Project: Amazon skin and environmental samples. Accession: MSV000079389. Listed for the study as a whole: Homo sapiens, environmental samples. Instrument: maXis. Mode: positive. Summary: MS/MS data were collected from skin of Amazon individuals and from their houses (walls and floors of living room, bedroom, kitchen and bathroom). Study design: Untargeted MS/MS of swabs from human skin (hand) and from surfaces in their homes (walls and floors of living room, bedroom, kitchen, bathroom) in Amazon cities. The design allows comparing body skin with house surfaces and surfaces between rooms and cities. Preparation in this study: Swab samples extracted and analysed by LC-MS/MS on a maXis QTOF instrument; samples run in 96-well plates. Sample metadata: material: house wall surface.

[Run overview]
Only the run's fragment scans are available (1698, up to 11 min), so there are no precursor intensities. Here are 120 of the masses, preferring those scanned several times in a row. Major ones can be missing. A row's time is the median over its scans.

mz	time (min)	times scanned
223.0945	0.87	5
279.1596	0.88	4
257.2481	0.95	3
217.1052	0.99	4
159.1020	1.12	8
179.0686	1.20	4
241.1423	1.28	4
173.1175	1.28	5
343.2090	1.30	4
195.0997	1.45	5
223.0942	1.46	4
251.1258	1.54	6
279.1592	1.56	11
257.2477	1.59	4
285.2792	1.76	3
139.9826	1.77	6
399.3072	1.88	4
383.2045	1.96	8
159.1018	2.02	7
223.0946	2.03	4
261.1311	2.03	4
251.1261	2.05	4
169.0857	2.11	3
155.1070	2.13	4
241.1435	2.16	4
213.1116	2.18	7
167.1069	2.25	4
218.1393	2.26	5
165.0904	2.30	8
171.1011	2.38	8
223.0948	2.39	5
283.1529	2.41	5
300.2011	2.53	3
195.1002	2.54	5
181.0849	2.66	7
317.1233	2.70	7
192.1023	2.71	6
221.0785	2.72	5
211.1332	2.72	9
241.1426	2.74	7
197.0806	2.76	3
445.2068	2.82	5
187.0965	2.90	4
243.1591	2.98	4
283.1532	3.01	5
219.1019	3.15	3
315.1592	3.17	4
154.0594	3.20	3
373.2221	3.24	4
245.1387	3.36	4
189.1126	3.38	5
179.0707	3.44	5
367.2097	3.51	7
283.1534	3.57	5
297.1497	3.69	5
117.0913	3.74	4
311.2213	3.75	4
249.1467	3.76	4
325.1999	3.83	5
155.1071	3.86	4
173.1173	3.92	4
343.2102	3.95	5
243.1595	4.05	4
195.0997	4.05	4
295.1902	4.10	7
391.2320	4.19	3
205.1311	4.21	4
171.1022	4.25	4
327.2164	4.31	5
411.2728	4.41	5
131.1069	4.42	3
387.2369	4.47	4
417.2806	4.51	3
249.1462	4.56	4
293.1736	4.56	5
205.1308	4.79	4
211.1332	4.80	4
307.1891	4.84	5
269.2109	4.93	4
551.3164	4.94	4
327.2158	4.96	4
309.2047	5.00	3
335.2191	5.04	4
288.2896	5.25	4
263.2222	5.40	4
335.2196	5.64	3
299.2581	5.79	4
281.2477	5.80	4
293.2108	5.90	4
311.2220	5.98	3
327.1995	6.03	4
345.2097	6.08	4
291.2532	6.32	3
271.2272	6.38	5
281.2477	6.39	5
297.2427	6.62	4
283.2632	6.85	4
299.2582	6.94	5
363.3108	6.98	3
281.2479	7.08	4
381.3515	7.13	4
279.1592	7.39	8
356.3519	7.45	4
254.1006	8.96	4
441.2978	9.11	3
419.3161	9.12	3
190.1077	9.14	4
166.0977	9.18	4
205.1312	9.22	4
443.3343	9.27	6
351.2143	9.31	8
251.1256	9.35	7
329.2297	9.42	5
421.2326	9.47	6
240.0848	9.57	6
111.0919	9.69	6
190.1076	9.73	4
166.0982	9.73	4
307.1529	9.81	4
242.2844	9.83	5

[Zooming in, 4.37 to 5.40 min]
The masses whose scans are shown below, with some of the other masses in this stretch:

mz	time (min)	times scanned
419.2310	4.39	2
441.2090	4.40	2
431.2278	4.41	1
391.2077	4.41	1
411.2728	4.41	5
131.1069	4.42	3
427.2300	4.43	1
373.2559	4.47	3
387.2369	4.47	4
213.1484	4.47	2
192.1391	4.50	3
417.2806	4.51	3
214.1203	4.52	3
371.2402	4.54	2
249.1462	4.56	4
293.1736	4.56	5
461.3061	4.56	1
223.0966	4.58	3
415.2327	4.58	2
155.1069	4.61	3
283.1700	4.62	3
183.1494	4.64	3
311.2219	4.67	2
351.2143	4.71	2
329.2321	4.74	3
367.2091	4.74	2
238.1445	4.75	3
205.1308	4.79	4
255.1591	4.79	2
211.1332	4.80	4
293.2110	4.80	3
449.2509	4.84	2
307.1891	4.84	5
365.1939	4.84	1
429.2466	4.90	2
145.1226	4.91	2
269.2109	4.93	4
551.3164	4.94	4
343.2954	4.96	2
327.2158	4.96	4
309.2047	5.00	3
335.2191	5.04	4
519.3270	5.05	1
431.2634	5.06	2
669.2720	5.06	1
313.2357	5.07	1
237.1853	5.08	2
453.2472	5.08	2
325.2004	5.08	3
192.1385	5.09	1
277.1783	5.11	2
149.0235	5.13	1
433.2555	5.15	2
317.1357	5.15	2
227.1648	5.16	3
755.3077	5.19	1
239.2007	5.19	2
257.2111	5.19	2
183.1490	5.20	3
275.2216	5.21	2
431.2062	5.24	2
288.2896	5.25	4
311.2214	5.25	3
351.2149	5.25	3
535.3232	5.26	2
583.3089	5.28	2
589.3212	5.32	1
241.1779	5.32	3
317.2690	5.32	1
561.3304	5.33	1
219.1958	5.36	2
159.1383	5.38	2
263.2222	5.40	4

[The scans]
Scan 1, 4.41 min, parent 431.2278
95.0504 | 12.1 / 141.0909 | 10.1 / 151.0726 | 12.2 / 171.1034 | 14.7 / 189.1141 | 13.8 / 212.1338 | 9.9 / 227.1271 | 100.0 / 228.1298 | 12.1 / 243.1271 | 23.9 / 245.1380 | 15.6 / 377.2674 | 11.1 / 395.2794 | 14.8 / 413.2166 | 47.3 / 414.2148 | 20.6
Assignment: Losses from the precursor: H2O to 413.2166.

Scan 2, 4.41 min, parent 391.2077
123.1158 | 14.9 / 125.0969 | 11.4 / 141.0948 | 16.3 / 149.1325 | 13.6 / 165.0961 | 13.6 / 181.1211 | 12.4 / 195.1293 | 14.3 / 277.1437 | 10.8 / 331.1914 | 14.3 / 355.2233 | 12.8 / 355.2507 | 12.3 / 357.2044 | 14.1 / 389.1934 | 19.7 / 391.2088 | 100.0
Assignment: Ion formula probably C20H32NaO6+. A better scan would help confirm this.

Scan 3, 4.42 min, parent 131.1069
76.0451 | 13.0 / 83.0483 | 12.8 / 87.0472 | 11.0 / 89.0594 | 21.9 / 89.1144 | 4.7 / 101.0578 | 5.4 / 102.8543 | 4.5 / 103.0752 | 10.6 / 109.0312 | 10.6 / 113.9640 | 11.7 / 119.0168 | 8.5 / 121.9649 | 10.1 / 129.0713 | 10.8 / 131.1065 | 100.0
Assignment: Ion C7H15O2+, likely [M+H]+ of C7H14O2; structure open.

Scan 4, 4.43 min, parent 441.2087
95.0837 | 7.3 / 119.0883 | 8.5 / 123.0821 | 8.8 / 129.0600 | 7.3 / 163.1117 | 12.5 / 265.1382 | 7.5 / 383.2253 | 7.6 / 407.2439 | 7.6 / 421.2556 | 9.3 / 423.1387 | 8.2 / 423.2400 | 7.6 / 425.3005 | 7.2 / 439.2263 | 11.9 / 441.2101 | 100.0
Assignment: Ion formula probably C20H34NaO9+. Another ion of the same compound would help confirm this.

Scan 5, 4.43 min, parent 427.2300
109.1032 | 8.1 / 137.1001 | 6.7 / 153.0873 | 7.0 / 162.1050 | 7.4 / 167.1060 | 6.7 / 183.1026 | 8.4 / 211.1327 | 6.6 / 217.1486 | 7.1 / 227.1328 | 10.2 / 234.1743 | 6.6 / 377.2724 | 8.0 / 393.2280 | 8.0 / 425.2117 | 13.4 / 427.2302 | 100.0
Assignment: The ion is C20H36NaO8+. Another ion of the same compound would help confirm this.

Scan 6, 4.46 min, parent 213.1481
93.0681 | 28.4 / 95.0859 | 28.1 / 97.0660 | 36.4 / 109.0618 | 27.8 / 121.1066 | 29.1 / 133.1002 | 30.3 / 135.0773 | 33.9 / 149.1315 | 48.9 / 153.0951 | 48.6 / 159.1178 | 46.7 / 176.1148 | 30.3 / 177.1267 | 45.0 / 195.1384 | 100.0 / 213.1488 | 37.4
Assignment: The ion is C12H21O3+. Some main peaks are unassigned, so the spectrum may be mixed.

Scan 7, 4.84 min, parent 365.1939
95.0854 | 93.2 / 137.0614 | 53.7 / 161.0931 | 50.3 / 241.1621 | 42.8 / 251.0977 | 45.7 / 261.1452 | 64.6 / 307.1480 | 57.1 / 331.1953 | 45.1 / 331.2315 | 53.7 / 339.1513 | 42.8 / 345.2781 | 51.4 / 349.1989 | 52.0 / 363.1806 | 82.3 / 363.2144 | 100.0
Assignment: Ion formula probably C18H30NaO6+. Some main peaks are unassigned, so the spectrum may be mixed.

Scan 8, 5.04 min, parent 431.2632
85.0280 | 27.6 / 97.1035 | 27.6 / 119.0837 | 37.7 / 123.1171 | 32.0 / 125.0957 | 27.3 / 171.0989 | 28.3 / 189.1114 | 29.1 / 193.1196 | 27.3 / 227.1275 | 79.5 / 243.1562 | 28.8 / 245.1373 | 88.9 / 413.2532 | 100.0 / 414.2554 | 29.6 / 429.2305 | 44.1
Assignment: Losses from the precursor: H2O to 413.2532. Fragments with one fitting formula: 123.1171 C9H15+, 85.0280 C4H5O2+.

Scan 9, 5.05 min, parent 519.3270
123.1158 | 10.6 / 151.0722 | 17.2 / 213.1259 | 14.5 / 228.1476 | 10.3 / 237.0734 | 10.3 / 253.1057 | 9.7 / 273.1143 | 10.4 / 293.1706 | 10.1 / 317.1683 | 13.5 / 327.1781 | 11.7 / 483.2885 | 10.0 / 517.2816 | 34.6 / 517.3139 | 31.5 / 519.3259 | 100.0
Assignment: No confident match or formula.

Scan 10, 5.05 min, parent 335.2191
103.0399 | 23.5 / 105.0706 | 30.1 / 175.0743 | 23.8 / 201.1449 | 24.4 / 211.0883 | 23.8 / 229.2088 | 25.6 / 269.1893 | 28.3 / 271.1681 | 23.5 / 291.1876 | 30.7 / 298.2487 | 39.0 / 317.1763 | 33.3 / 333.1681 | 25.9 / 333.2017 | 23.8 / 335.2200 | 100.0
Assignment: Ion formula probably C18H32NaO4+. A better scan would help confirm this.

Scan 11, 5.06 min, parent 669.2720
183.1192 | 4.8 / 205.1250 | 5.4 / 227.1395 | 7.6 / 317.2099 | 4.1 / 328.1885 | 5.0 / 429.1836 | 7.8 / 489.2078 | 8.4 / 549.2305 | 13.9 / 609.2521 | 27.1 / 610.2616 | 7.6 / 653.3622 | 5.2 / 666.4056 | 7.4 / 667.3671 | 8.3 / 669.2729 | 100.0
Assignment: Losses from the precursor: C2H4O2 to 609.2521, C6H12O6 to 489.2078.

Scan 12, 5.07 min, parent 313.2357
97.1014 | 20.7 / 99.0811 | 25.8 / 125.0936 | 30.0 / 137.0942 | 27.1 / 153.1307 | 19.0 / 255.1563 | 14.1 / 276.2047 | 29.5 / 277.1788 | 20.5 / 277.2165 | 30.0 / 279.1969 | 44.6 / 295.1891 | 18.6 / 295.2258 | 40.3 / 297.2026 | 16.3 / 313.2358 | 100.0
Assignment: Ion formula probably C18H33O4+. A better scan would help confirm this. Some main peaks are unassigned, so the spectrum may be mixed.

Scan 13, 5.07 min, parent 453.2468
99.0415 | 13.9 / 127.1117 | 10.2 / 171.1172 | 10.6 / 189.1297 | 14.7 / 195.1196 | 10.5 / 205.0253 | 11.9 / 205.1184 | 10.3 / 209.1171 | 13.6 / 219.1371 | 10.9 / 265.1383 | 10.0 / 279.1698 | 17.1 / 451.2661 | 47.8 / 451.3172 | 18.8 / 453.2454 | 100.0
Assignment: Fragments with one fitting formula: 171.1172 C13H15+.

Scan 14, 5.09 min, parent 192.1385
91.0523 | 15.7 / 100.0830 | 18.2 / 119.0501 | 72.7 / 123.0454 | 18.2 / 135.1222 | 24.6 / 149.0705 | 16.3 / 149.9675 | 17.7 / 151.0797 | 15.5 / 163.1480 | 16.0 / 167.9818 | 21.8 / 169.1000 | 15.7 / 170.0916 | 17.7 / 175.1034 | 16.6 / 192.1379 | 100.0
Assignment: The ion is C12H18NO+.

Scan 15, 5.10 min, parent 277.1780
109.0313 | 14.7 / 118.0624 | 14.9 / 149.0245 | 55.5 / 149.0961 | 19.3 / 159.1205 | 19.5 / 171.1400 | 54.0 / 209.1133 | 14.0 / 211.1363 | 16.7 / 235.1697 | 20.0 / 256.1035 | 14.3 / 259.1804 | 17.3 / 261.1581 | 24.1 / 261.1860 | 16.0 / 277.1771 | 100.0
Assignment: Ion formula probably C15H26NaO3+. A better scan would help confirm this.

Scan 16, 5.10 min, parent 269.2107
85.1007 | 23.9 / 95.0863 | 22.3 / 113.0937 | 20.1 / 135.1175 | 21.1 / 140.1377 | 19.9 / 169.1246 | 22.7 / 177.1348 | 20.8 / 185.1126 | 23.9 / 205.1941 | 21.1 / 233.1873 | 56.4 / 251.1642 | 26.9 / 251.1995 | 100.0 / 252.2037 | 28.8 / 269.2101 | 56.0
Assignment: Ion formula probably C16H29O3+.

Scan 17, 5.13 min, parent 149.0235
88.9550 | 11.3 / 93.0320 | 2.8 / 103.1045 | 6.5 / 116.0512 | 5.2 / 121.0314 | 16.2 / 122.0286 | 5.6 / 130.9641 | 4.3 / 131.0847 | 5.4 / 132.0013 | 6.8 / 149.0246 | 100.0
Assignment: The ion is C8H5O3+.

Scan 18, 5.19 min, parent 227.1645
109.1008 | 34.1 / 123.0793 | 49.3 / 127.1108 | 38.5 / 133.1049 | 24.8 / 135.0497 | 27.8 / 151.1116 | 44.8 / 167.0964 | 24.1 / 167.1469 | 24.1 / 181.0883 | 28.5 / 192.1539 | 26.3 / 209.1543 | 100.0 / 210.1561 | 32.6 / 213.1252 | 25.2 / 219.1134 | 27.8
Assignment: The ion is C13H23O3+. Some main peaks are unassigned, so the spectrum may be mixed.

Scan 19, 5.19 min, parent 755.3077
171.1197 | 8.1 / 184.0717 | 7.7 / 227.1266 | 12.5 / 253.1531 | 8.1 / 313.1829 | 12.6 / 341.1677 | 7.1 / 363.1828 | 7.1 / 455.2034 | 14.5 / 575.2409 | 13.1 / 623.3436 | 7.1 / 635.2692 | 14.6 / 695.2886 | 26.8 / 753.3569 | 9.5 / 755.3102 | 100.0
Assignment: Losses from the precursor: C2H4O2 to 695.2886, C6H12O6 to 575.2409.

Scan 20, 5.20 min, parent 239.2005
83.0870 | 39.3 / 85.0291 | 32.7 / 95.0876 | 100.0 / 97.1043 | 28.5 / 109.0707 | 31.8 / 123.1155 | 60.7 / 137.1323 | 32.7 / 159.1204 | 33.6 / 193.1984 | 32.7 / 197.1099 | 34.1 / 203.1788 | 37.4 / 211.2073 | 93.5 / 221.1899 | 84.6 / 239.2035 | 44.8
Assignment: The ion is C15H27O2+.

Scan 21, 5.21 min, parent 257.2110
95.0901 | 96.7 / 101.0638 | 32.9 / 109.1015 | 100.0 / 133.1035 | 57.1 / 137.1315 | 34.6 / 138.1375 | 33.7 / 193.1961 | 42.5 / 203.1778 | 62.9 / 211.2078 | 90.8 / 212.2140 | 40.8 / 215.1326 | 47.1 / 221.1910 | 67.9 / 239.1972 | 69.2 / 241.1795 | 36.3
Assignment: The ion is C15H29O3+.

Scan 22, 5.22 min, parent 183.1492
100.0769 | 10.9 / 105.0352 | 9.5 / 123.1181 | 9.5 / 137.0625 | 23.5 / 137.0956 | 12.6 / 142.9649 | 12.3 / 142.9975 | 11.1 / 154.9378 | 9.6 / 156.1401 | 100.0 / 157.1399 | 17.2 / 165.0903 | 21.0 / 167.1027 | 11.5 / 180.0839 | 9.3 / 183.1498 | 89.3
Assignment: Ion formula probably C10H19N2O+. A better scan would help confirm this. Some main peaks are unassigned, so the spectrum may be mixed.

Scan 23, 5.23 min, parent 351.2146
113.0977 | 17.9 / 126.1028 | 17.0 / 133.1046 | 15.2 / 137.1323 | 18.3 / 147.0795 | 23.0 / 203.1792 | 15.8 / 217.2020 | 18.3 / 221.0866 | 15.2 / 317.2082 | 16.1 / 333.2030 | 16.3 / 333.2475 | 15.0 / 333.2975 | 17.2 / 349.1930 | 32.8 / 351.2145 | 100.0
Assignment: Ion formula probably C20H31O5+. A better scan would help confirm this.

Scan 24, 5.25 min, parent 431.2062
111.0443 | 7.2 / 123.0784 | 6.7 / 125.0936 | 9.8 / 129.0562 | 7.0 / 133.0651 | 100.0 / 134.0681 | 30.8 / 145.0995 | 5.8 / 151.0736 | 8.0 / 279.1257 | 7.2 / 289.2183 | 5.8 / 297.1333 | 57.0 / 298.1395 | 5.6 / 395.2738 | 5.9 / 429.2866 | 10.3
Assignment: Ion formula probably C24H31O7+.
Peak formulas, by exact mass:
297.1333 = C15H21O6+
133.0651 = C9H9O+
111.0443 = C6H7O2+

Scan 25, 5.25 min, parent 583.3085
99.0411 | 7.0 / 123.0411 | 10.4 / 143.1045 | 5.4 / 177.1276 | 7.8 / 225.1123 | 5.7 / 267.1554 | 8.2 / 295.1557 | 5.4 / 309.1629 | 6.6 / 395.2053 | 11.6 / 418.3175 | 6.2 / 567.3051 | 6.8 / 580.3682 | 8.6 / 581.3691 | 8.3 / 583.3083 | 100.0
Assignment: Ion formula probably C28H48NaO11+.
Peak formulas, by exact mass:
583.3083 = C28H48NaO11+ (precursor)
295.1557 = C16H23O5+
267.1554 = C13H24NaO4+
225.1123 = C12H17O4+
177.1276 = C12H17O+
123.0411 = C5H8NaO2+
99.0411 = C3H8NaO2+

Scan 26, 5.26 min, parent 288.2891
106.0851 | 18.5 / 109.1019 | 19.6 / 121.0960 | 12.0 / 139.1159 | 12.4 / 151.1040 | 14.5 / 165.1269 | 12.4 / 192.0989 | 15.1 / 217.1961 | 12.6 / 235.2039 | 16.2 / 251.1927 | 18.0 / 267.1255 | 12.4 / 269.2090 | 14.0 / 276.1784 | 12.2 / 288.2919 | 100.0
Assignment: Ion formula probably C17H38NO2+. A better scan would help confirm this. Some main peaks are unassigned, so the spectrum may be mixed.

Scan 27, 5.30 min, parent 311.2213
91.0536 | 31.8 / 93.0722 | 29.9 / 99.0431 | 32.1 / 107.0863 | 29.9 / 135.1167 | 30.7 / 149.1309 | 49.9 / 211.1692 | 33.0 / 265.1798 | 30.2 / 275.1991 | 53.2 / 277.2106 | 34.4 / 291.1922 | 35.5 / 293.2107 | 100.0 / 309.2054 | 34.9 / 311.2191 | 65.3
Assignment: Losses from the precursor: H2O to 293.2107, 2 H2O to 275.1991, C2H6O to 265.1798. Fragments with one fitting formula: 135.1167 C10H15+, 107.0863 C8H11+, 91.0536 C7H7+.

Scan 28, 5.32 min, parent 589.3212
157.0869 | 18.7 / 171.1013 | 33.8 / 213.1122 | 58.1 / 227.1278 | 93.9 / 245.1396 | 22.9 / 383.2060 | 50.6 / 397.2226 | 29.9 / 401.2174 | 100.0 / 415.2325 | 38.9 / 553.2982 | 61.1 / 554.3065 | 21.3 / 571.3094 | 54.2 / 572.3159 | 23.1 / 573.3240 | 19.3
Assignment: Ion formula probably C29H49O12+.
Peak formulas, by exact mass:
572.3159 = C29H48O11+•
571.3094 = C29H47O11+ (loss of H2O)
554.3065 = C29H46O10+•
553.2982 = C29H45O10+ (loss of 2 H2O)
415.2325 = C21H35O8+
401.2174 = C20H33O8+
397.2226 = C21H33O7+
383.2060 = C20H31O7+
245.1396 = C12H21O5+
227.1278 = C12H19O4+
213.1122 = C11H17O4+
171.1013 = C9H15O3+
157.0869 = C8H13O3+

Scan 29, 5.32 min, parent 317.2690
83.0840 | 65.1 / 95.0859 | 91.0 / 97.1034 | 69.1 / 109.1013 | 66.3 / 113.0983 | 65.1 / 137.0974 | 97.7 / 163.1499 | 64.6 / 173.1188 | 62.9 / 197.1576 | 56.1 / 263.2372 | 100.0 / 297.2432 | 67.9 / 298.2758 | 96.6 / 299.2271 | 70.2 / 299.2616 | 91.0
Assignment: The ion is C18H37O4+. Some main peaks are unassigned, so the spectrum may be mixed.

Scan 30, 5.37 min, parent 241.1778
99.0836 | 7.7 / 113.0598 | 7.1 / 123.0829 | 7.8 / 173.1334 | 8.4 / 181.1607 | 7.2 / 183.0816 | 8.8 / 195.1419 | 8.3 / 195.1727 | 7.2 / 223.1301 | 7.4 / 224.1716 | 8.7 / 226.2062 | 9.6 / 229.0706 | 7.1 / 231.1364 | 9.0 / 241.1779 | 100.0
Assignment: Ion formula probably C12H26NaO3+. A better scan would help confirm this.

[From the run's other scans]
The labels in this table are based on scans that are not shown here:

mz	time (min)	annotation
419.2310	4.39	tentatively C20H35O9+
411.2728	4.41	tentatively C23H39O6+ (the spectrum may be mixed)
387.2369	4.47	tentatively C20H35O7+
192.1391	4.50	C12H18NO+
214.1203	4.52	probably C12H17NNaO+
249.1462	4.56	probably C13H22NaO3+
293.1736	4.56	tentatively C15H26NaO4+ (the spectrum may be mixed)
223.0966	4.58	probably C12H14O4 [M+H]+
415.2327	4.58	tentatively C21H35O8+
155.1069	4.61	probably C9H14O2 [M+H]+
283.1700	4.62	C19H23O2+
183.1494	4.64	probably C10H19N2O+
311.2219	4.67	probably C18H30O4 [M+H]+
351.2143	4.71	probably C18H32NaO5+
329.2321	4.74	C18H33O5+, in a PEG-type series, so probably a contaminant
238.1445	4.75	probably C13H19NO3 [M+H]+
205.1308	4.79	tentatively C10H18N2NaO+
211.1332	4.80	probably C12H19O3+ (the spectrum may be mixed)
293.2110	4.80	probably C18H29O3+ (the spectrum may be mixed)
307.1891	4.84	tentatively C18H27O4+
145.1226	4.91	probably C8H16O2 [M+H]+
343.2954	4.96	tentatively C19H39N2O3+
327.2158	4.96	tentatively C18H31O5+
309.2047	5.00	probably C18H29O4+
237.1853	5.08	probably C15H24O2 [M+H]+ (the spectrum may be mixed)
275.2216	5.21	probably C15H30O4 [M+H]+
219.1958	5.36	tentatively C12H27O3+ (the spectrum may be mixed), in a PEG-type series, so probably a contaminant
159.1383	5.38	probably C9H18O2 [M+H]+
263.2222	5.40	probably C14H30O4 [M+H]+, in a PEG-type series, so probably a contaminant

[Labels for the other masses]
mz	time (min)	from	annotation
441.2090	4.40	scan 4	tentatively C20H34NaO9+
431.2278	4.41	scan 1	unknown
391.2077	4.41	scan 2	tentatively C20H32NaO6+
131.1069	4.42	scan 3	probably C7H14O2 [M+H]+
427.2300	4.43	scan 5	probably C20H36NaO8+
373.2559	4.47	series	probably a PEG-type polymer or detergent, in a series with steps of C2H4O
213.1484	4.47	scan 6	probably C12H21O3+ (the spectrum may be mixed)
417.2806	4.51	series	probably a PEG-type polymer or detergent, in a series with steps of C2H4O
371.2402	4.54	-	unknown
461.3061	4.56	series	probably a PEG-type polymer or detergent, in a series with steps of C2H4O
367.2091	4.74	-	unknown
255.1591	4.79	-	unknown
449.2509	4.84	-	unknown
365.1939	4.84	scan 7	tentatively C18H30NaO6+ (the spectrum may be mixed)
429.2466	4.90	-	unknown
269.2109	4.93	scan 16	tentatively C16H29O3+
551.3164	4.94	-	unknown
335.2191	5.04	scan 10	tentatively C18H32NaO4+
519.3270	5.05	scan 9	unknown
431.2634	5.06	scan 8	unknown
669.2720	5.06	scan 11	unknown
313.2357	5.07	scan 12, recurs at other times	tentatively C18H33O4+ (the spectrum may be mixed) (perhaps background, or a peak's tail)
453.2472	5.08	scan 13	unknown
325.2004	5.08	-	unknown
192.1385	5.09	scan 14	probably C12H18NO+
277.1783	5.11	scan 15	tentatively C15H26NaO3+
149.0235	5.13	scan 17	probably C8H5O3+
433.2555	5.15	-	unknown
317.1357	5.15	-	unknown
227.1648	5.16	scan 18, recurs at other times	probably C13H23O3+ (the spectrum may be mixed) (perhaps background, or a peak's tail)
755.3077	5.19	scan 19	unknown
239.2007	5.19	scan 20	probably C15H27O2+
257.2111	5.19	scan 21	probably C15H29O3+
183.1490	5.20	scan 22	tentatively C10H19N2O+ (the spectrum may be mixed)
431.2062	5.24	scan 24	tentatively C24H31O7+
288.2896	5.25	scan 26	tentatively C17H38NO2+ (the spectrum may be mixed)
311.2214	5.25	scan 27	unknown
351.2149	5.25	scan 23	tentatively C20H31O5+
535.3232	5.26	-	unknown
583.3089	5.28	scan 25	tentatively C28H48NaO11+
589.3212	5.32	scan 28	tentatively C29H49O12+
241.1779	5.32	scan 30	tentatively C12H26NaO3+
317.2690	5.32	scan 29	probably C18H37O4+ (the spectrum may be mixed)
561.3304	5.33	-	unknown